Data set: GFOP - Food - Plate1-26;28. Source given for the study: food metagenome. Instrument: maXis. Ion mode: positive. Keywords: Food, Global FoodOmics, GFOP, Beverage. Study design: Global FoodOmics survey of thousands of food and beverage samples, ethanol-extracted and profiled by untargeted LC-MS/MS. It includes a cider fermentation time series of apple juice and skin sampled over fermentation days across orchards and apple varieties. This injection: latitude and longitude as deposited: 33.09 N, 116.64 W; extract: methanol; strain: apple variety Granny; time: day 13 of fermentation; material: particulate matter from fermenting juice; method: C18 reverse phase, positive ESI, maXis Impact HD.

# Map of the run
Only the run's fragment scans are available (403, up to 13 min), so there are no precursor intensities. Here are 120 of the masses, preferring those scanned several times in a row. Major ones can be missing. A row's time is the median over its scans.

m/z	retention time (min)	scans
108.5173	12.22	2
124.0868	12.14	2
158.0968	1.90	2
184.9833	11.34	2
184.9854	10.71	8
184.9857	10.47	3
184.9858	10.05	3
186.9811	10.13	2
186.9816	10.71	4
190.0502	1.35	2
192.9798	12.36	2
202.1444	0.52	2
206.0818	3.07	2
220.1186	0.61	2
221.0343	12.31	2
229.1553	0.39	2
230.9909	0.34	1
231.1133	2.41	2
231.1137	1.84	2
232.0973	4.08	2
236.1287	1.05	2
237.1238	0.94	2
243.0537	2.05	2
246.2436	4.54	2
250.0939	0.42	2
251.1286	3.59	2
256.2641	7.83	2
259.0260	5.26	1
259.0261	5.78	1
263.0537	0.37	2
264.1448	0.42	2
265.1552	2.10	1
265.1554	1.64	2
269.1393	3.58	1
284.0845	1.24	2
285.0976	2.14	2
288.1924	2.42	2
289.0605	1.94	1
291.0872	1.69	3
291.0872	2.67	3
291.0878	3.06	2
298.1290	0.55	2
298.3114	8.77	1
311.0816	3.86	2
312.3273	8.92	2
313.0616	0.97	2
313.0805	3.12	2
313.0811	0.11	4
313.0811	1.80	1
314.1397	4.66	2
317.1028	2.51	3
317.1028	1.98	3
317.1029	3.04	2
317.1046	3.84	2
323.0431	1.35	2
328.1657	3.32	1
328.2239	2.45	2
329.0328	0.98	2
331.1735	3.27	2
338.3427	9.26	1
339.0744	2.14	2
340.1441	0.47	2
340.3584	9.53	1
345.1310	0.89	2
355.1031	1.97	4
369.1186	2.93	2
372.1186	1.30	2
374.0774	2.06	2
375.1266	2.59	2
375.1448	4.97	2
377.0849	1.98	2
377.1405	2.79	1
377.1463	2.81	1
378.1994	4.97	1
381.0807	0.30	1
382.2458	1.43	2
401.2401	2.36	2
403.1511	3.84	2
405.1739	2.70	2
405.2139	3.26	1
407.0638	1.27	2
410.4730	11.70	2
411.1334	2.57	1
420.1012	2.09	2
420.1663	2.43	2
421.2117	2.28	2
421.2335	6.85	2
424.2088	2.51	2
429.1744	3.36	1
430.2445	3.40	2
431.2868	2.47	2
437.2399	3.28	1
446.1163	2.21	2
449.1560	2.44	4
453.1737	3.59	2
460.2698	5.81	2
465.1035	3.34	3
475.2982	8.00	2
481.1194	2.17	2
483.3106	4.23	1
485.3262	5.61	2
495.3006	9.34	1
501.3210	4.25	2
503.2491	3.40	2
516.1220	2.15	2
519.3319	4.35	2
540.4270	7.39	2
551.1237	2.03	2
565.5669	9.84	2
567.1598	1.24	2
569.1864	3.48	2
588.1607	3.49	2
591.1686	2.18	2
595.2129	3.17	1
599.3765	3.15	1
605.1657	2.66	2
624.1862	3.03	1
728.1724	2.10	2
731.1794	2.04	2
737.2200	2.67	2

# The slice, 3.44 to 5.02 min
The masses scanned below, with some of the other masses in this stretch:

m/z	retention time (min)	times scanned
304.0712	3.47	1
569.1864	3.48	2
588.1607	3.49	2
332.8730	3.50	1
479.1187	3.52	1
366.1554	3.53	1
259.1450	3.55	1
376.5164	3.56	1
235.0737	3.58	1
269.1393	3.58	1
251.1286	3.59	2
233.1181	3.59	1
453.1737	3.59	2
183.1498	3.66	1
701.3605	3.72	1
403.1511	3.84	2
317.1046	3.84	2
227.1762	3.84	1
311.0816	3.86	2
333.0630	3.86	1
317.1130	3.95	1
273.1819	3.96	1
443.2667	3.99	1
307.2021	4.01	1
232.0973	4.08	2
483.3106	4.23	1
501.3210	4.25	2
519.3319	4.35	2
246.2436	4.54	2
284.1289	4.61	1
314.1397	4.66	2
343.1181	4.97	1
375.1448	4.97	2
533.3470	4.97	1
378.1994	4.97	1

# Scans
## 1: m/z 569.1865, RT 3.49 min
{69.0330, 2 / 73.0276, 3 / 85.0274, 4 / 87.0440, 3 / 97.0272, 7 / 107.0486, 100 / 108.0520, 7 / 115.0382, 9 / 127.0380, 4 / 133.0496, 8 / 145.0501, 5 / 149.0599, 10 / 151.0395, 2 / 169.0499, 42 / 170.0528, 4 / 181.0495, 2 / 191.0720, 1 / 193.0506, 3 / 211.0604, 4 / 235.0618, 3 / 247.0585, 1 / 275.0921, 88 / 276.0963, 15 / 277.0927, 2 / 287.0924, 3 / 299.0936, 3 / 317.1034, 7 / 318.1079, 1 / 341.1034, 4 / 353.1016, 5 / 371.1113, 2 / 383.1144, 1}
Ion C26H33O14+, likely [M+H]+ of C26H32O14; structure open. (p = 1.00). Likely class: Flavonoids.
Fragment ions:
  85.0274 C4H5O2+
  107.0486 C7H7O+
  115.0382 C5H7O3+
  127.0380 C6H7O3+
  133.0496 C5H9O4+
  145.0501 C6H9O4+
  149.0599 C9H9O2+
  169.0499 C8H9O4+

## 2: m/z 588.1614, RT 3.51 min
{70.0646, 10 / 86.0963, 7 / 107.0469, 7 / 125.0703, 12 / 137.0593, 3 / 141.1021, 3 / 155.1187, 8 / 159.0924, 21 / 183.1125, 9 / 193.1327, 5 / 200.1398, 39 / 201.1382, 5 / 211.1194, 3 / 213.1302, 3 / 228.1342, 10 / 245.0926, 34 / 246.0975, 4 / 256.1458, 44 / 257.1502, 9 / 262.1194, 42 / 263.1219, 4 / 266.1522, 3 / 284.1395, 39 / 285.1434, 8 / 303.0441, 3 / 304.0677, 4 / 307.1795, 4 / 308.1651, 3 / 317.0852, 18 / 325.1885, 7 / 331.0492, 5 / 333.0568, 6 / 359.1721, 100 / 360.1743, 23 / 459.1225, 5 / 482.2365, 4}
Small ions: 86.0963 C5H12N+, 70.0646 C4H8N+.

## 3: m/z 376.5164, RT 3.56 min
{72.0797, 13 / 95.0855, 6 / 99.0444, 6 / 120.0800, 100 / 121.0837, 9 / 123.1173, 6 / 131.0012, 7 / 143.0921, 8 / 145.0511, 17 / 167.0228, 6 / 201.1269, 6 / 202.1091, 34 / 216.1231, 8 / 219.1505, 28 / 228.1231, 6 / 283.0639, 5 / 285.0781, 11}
Small ions: 143.0921 C5H11N4O+, 120.0800 C8H10N+, 99.0444 C5H7O2+, 95.0855 C7H11+.

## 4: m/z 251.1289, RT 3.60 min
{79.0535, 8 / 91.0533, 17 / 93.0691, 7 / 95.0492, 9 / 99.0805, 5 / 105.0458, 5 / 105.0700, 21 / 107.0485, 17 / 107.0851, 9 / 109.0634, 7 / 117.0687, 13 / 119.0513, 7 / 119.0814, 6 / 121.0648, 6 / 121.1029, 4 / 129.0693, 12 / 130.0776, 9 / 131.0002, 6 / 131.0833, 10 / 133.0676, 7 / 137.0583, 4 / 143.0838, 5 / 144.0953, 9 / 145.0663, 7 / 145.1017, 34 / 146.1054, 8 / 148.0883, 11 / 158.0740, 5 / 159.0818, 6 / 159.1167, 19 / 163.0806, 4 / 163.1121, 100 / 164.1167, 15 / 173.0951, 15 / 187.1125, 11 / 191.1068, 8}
Ion C14H19O4+, likely [M+H]+ of C14H18O4; structure open. (p = 0.74).
Fragment ions:
  79.0535 C6H7+ (C8H12O4 lost)
  91.0533 C7H7+ (C7H12O4 lost)
  93.0691 C7H9+ (C7H10O4 lost)
  95.0492 C6H7O+ (C8H12O3 lost)
  99.0805 C6H11O+ (C8H8O3 lost)
  105.0700 C8H9+ (C6H10O4 lost)
  107.0485 C7H7O+ (C7H12O3 lost)
  107.0851 C8H11+ (C6H8O4 lost)
  117.0687 C9H9+ (C5H10O4 lost)
  121.0648 C8H9O+ (C6H10O3 lost)
  129.0693 C10H9+ (C4H10O4 lost)
  145.1017 C11H13+ (C3H6O4 lost)
  148.0883 C10H12O+•
  159.1167 C12H15+ (C2H4O4 lost)
  163.1121 C11H15O+ (C3H4O3 lost)
  173.0951 C12H13O+ (C2H6O3 lost)
  191.1068 C12H15O2+ (C2H4O2 lost)

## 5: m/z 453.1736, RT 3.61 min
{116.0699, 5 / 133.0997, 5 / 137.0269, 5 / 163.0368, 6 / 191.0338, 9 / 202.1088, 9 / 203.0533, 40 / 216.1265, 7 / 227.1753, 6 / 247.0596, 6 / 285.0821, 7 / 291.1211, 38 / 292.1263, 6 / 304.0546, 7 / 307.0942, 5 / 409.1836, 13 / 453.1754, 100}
Small ions: 116.0699 C5H10NO2+.

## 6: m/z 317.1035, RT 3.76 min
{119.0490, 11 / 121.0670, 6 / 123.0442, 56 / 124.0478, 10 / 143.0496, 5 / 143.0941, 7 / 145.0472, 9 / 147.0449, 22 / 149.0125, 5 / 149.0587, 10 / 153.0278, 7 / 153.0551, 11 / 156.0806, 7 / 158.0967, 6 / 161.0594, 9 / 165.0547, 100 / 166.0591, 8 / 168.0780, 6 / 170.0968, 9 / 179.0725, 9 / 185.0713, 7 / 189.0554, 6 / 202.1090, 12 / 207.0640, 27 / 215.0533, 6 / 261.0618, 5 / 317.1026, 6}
Ion C17H17O6+, likely [M+H]+ of C17H16O6; structure open. (p = 0.70).
Fragment ions:
  119.0490 C8H7O+ (C9H10O5 lost)
  123.0442 C7H7O2+ (C10H10O4 lost)
  143.0496 C10H7O+ (C7H10O5 lost)
  149.0587 C9H9O2+ (C8H8O4 lost)
  153.0551 C8H9O3+ (C9H8O3 lost)
  161.0594 C10H9O2+ (C7H8O4 lost)
  165.0547 C9H9O3+ (C8H8O3 lost)
  207.0640 C11H11O4+ (C6H6O2 lost)
  317.1026 C17H17O6+ (precursor)

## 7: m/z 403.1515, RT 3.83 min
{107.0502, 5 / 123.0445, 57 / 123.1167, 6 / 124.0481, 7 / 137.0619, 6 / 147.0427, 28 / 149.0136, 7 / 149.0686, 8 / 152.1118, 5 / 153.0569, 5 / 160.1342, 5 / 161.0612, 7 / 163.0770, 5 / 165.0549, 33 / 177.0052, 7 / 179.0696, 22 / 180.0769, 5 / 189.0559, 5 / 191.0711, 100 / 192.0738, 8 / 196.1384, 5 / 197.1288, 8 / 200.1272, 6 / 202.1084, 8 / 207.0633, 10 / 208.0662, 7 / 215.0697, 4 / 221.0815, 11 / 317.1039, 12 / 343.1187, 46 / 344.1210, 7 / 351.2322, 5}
Small ions: 123.1167 C9H15+, 123.0445 C7H7O2+.

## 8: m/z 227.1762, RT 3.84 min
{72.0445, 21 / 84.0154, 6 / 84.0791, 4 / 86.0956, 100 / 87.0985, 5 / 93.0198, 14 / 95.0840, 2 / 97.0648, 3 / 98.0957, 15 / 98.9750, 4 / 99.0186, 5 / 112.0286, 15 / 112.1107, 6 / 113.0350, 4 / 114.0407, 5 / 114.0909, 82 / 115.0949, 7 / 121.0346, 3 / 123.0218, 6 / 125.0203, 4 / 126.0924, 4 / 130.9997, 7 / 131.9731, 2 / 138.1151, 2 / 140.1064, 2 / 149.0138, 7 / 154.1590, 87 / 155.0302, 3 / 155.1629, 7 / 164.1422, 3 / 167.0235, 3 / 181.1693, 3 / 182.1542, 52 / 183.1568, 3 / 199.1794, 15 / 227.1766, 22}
Composition C12H23N2O2+; not identified further. (p = 1.00). Likely class: Carboxylic acids and derivatives.
Fragment ions:
  72.0445 C3H6NO+ (C9H17NO lost)
  86.0956 C5H12N+ (C7H11NO2 lost)
  93.0198 C5H3NO+•
  98.0957 C6H12N+ (C6H11NO2 lost)
  99.0186 C3H3N2O2+ (C9H20 lost)
  113.0350 C4H5N2O2+ (C8H18 lost)
  114.0909 C6H12NO+ (C6H11NO lost)
  154.1590 C10H20N+ (C2H3NO2 lost)
  182.1542 C11H20NO+ (CH3NO lost)
  199.1794 C11H23N2O+ (CO lost)
  227.1766 C12H23N2O2+ (precursor)

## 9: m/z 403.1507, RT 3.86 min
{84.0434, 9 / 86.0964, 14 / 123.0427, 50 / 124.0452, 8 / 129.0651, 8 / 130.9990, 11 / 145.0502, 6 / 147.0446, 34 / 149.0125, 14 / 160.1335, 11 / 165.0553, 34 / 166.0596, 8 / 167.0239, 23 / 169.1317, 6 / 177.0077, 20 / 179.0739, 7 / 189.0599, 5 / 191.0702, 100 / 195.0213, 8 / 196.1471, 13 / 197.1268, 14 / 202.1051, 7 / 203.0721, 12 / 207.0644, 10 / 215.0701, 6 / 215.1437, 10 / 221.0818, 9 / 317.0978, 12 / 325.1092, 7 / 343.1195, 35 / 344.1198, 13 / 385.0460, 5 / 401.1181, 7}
Small ions: 160.1335 C8H18NO2+, 129.0651 C5H9N2O2+, 86.0964 C5H12N+.

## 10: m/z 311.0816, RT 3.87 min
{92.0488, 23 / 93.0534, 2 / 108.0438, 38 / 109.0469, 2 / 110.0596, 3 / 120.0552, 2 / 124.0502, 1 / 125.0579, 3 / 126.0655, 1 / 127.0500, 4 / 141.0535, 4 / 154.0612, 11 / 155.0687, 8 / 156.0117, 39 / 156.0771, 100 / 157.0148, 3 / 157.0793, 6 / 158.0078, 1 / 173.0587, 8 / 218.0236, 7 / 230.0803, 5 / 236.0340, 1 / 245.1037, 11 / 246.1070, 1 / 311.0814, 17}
[M+H]+ of C12H14N4O4S, probably Sulfadimethoxine, COc1cc(NS(=O)(=O)c2ccc(N)cc2)nc(OC)n1. (p = 0.79). Likely class: Benzene and substituted derivatives.
Fragment ions:
  92.0488 C6H6N+
  108.0438 C6H6NO+
  154.0612 C6H8N3O2+ (C6H7NO2S lost)
  156.0117 C6H6NO2S+ (C6H9N3O2 lost)
  156.0771 C6H10N3O2+ (C6H5NO2S lost)
  218.0236 C6H8N3O4S+ (C6H7N lost)
  245.1037 C12H13N4O2+ (H2O2S lost)
  311.0814 C12H15N4O4S+ (precursor)
Ranked candidates for C12H14N4O4S [M+H]+:
  Sulfadimethoxine, COc1cc(NS(=O)(=O)c2ccc(N)cc2)nc(OC)n1 0.79
  sulphamoprine, COc1cc(OC)nc(NS(=O)(=O)c2ccc(N)cc2)n1 0.09
  Sulfadoxine, COc1ncnc(NS(=O)(=O)c2ccc(N)cc2)c1OC 0.05
  something else 0.07

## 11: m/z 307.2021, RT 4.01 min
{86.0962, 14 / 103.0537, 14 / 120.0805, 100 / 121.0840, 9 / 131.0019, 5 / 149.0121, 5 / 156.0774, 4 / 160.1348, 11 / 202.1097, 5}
Ion C17H27N2O3+, likely [M+H]+ of C17H26N2O3; structure open. (p = 0.99). Likely class: Carboxylic acids and derivatives.
Fragment ions:
  86.0962 C5H12N+
  103.0537 C8H7+
  120.0805 C8H10N+ (C9H17NO3 lost)
Ranked candidates for C17H26N2O3 [M+H]+:
  CCOC(=O)C(CC(C)C)NC(=O)C(N)Cc1ccccc1 (in silico) 0.20
  something else 0.80

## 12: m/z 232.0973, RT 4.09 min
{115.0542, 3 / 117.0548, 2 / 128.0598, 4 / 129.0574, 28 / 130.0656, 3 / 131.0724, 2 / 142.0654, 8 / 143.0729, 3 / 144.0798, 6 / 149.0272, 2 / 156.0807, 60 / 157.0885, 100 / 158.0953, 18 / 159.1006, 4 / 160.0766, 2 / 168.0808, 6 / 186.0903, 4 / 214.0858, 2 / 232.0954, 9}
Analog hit: 2-hydroxy-3-(1H-indol-3-yl)butanoic acid | CC(c1c[nH]c2ccccc12)C(O)C(=O)O | [M+H]+ | delta +12.0000 | +C. Likely C13H13NO3, observed as [M+H]+. Treat the relationship as a lead only.
Fragment ions:
  115.0542 C9H7+ (C4H7NO3 lost)
  117.0548 C5H9O3+ (C8H5N lost)
  129.0574 C9H7N+•
  130.0656 C9H8N+ (C4H6O3 lost)
  142.0654 C10H8N+ (C3H6O3 lost)
  144.0798 C10H10N+ (C3H4O3 lost)
  156.0807 C11H10N+ (C2H4O3 lost)
  157.0885 C11H11N+•
  158.0953 C11H12N+ (C2H2O3 lost)
  168.0808 C12H10N+ (CH2O2 + H2O lost)
  186.0903 C12H12NO+ (CH2O2 lost)
  214.0858 C13H12NO2+ (H2O lost)
  232.0954 C13H14NO3+ (precursor)

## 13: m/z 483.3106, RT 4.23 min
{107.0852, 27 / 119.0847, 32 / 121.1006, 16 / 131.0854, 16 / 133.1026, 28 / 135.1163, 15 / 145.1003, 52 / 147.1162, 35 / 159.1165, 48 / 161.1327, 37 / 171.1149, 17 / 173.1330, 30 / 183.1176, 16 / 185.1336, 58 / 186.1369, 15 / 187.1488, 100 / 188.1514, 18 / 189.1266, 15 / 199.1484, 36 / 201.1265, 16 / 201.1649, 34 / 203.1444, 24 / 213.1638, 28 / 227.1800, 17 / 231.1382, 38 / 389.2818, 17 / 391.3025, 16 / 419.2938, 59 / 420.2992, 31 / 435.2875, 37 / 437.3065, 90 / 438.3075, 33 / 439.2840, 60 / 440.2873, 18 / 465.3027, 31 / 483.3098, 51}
Composition C30H43O5+; not identified further. (p = 1.00).
Fragment ions:
  107.0852 C8H11+
  119.0847 C9H11+
  121.1006 C9H13+
  131.0854 C10H11+
  135.1163 C10H15+
  145.1003 C11H13+
  147.1162 C11H15+
  159.1165 C12H15+
  161.1327 C12H17+
  173.1330 C13H17+
  187.1488 C14H19+
  189.1266 C13H17O+
  199.1484 C15H19+
  201.1265 C14H17O+
  213.1638 C16H21+
  227.1800 C17H23+
  231.1382 C15H19O2+
  389.2818 C28H37O+ (C2H6O4 lost)
  419.2938 C29H39O2+ (CH2O2 + H2O lost)
  435.2875 C29H39O3+ (CH4O2 lost)
  439.2840 C28H39O4+ (C2H4O lost)
  483.3098 C30H43O5+ (precursor)

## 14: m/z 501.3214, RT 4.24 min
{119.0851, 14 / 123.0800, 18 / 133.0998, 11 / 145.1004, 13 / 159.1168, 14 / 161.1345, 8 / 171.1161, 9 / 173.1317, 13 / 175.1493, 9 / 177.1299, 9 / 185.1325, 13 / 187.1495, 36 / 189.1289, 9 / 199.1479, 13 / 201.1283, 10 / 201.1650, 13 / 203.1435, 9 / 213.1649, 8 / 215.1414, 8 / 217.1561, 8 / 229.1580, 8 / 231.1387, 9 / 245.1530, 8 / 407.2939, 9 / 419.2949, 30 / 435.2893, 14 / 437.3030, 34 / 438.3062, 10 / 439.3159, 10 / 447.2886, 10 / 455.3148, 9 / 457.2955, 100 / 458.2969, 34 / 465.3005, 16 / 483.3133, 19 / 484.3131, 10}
Ion C30H45O6+, likely [M+H]+ of C30H44O6; structure open. (p = 0.77).
Fragment ions:
  119.0851 C9H11+
  123.0800 C8H11O+
  145.1004 C11H13+
  159.1168 C12H15+
  171.1161 C13H15+
  173.1317 C13H17+
  185.1325 C14H17+
  199.1479 C15H19+
  203.1435 C14H19O+
  229.1580 C16H21O+
  245.1530 C16H21O2+
  407.2939 C28H39O2+ (C2H6O4 lost)
  419.2949 C29H39O2+
  435.2893 C29H39O3+
  437.3030 C29H41O3+ (CH2O2 + H2O lost)
  447.2886 C30H39O3+ (3 H2O lost)
  455.3148 C29H43O4+ (CH2O2 lost)
  457.2955 C28H41O5+ (C2H4O lost)
  465.3005 C30H41O4+ (2 H2O lost)

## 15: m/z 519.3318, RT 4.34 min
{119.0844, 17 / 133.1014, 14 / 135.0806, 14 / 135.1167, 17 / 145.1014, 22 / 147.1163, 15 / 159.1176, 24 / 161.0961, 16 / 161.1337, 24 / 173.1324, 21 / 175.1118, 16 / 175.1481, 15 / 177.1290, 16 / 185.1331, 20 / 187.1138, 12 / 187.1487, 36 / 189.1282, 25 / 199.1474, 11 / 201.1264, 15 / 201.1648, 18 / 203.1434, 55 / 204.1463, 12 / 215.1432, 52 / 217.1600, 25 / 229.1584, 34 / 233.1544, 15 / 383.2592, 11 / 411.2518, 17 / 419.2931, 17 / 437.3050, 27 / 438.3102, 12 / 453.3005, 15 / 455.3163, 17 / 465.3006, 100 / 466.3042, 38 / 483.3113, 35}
Ion C30H47O7+, likely [M+H]+ of C30H46O7; structure open. (p = 0.98).
Fragment ions:
  119.0844 C9H11+
  133.1014 C10H13+
  135.0806 C9H11O+
  135.1167 C10H15+
  145.1014 C11H13+
  147.1163 C11H15+
  161.0961 C11H13O+
  173.1324 C13H17+
  175.1118 C12H15O+
  175.1481 C13H19+
  185.1331 C14H17+
  187.1487 C14H19+
  199.1474 C15H19+
  201.1264 C14H17O+
  203.1434 C14H19O+
  215.1432 C15H19O+
  229.1584 C16H21O+
  419.2931 C29H39O2+
  437.3050 C29H41O3+
  453.3005 C29H41O4+
  455.3163 C29H43O4+ (CH2O2 + H2O lost)
  465.3006 C30H41O4+ (3 H2O lost)
  483.3113 C30H43O5+ (2 H2O lost)

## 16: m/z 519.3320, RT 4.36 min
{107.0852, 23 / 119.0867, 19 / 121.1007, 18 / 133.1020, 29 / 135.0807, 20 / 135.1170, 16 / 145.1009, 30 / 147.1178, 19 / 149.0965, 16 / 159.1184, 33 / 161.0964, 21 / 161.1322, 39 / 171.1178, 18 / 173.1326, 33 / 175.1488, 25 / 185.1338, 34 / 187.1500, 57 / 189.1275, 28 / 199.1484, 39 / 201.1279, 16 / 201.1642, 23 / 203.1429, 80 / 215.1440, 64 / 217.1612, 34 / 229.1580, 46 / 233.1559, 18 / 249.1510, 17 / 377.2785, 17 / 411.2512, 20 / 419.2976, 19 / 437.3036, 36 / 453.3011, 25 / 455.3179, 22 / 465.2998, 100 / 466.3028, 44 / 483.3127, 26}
Ion C30H47O7+, likely [M+H]+ of C30H46O7; structure open. (p = 0.97).
Fragment ions:
  107.0852 C8H11+
  121.1007 C9H13+
  135.0807 C9H11O+
  135.1170 C10H15+
  145.1009 C11H13+
  149.0965 C10H13O+
  161.0964 C11H13O+
  161.1322 C12H17+
  173.1326 C13H17+
  175.1488 C13H19+
  189.1275 C13H17O+
  199.1484 C15H19+
  201.1279 C14H17O+
  201.1642 C15H21+
  203.1429 C14H19O+
  229.1580 C16H21O+
  437.3036 C29H41O3+
  465.2998 C30H41O4+ (3 H2O lost)

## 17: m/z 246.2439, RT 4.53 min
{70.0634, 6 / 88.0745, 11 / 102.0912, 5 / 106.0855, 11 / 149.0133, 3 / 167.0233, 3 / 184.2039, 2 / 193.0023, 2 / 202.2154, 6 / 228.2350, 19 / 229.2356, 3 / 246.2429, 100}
Composition C14H32NO2+; not identified further. This scan alone may not settle the call.

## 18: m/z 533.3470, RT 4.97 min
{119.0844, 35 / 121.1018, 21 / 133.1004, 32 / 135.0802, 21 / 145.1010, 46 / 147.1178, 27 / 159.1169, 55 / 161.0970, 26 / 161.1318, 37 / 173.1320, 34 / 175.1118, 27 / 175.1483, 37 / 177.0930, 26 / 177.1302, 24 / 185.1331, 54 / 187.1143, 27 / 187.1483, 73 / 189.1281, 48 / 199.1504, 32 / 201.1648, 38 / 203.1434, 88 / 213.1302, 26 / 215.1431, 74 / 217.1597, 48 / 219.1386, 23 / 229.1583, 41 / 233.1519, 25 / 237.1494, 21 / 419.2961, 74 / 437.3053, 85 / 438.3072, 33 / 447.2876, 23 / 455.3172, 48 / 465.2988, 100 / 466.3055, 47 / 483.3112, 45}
Ion C31H49O7+, likely [M+H]+ of C31H48O7; structure open. (p = 0.91).
Fragment ions:
  119.0844 C9H11+
  121.1018 C9H13+
  133.1004 C10H13+
  135.0802 C9H11O+
  145.1010 C11H13+
  159.1169 C12H15+
  161.1318 C12H17+
  173.1320 C13H17+
  175.1118 C12H15O+
  175.1483 C13H19+
  185.1331 C14H17+
  187.1483 C14H19+
  203.1434 C14H19O+
  215.1431 C15H19O+
  229.1583 C16H21O+
  437.3053 C29H41O3+
  447.2876 C30H39O3+
  465.2988 C30H41O4+
  466.3055 C30H42O4+•
  483.3112 C30H43O5+

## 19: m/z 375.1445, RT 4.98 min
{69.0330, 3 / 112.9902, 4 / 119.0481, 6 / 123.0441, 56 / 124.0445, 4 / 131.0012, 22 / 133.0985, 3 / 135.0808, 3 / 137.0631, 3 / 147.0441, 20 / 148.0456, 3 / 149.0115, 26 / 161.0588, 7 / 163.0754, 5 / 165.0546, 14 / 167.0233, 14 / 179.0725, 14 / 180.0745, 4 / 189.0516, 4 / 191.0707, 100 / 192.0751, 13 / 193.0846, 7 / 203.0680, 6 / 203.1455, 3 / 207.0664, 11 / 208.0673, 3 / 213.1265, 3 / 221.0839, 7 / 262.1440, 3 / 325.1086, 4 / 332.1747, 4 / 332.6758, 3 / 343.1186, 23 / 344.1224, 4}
Ion C20H23O7+, likely [M+H]+ of C20H22O7; structure open. (p = 0.91).
Fragment ions:
  119.0481 C8H7O+
  123.0441 C7H7O2+
  147.0441 C9H7O2+
  161.0588 C10H9O2+
  163.0754 C10H11O2+
  165.0546 C9H9O3+
  191.0707 C11H11O3+ (C9H12O4 lost)
  193.0846 C11H13O3+ (C9H10O4 lost)

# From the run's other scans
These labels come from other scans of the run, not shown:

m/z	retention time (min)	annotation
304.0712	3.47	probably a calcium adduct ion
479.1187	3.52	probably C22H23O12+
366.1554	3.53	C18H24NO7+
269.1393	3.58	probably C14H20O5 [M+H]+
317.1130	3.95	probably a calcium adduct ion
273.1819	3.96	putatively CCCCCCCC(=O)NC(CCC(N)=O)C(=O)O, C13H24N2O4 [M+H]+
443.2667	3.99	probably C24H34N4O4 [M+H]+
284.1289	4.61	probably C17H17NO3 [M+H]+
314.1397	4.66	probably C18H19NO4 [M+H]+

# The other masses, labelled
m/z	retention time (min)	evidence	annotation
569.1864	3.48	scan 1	probably C26H32O14 [M+H]+
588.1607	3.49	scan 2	unknown
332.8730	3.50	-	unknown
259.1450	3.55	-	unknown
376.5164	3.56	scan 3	unknown
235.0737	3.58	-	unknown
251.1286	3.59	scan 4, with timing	probably [M+H-H2O]+ of the molecule that gives 269.1393 (C14H20O5)
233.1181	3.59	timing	probably [M+H-2H2O]+ of the molecule that gives 269.1393 (C14H20O5)
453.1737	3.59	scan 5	unknown
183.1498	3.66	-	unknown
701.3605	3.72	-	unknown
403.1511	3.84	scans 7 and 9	unknown
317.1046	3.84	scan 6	probably C17H16O6 [M+H]+
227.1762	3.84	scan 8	C12H23N2O2+
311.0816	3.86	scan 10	likely Sulfadimethoxine, C12H14N4O4S [M+H]+, often an added standard
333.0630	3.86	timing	probably [M+Na]+ of the molecule that gives 311.0816 (likely Sulfadimethoxine), often an added standard
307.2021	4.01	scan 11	probably C17H26N2O3 [M+H]+
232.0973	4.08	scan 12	probably C13H13NO3 [M+H]+
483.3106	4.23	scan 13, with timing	probably [M+H-H2O]+ of the molecule that gives 501.3210 (C30H44O6)
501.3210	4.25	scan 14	probably C30H44O6 [M+H]+
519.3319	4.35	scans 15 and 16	probably C30H46O7 [M+H]+
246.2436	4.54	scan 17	probably C14H32NO2+
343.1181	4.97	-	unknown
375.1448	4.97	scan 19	probably C20H22O7 [M+H]+
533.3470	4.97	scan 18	probably C31H48O7 [M+H]+
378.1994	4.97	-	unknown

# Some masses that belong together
- At 3.58 min, 3 masses probably come from one molecule, C14H20O5: 269.1393 [M+H]+, 251.1286 [M+H-H2O]+ and 233.1181 [M+H-2H2O]+.
- At 3.86 min, 2 masses probably come from one molecule, likely Sulfadimethoxine (C12H14N4O4S), often an added standard: 311.0816 [M+H]+ and 333.0630 [M+Na]+.
- At 4.25 min, 2 masses probably come from one molecule, C30H44O6: 501.3210 [M+H]+ and 483.3106 [M+H-H2O]+.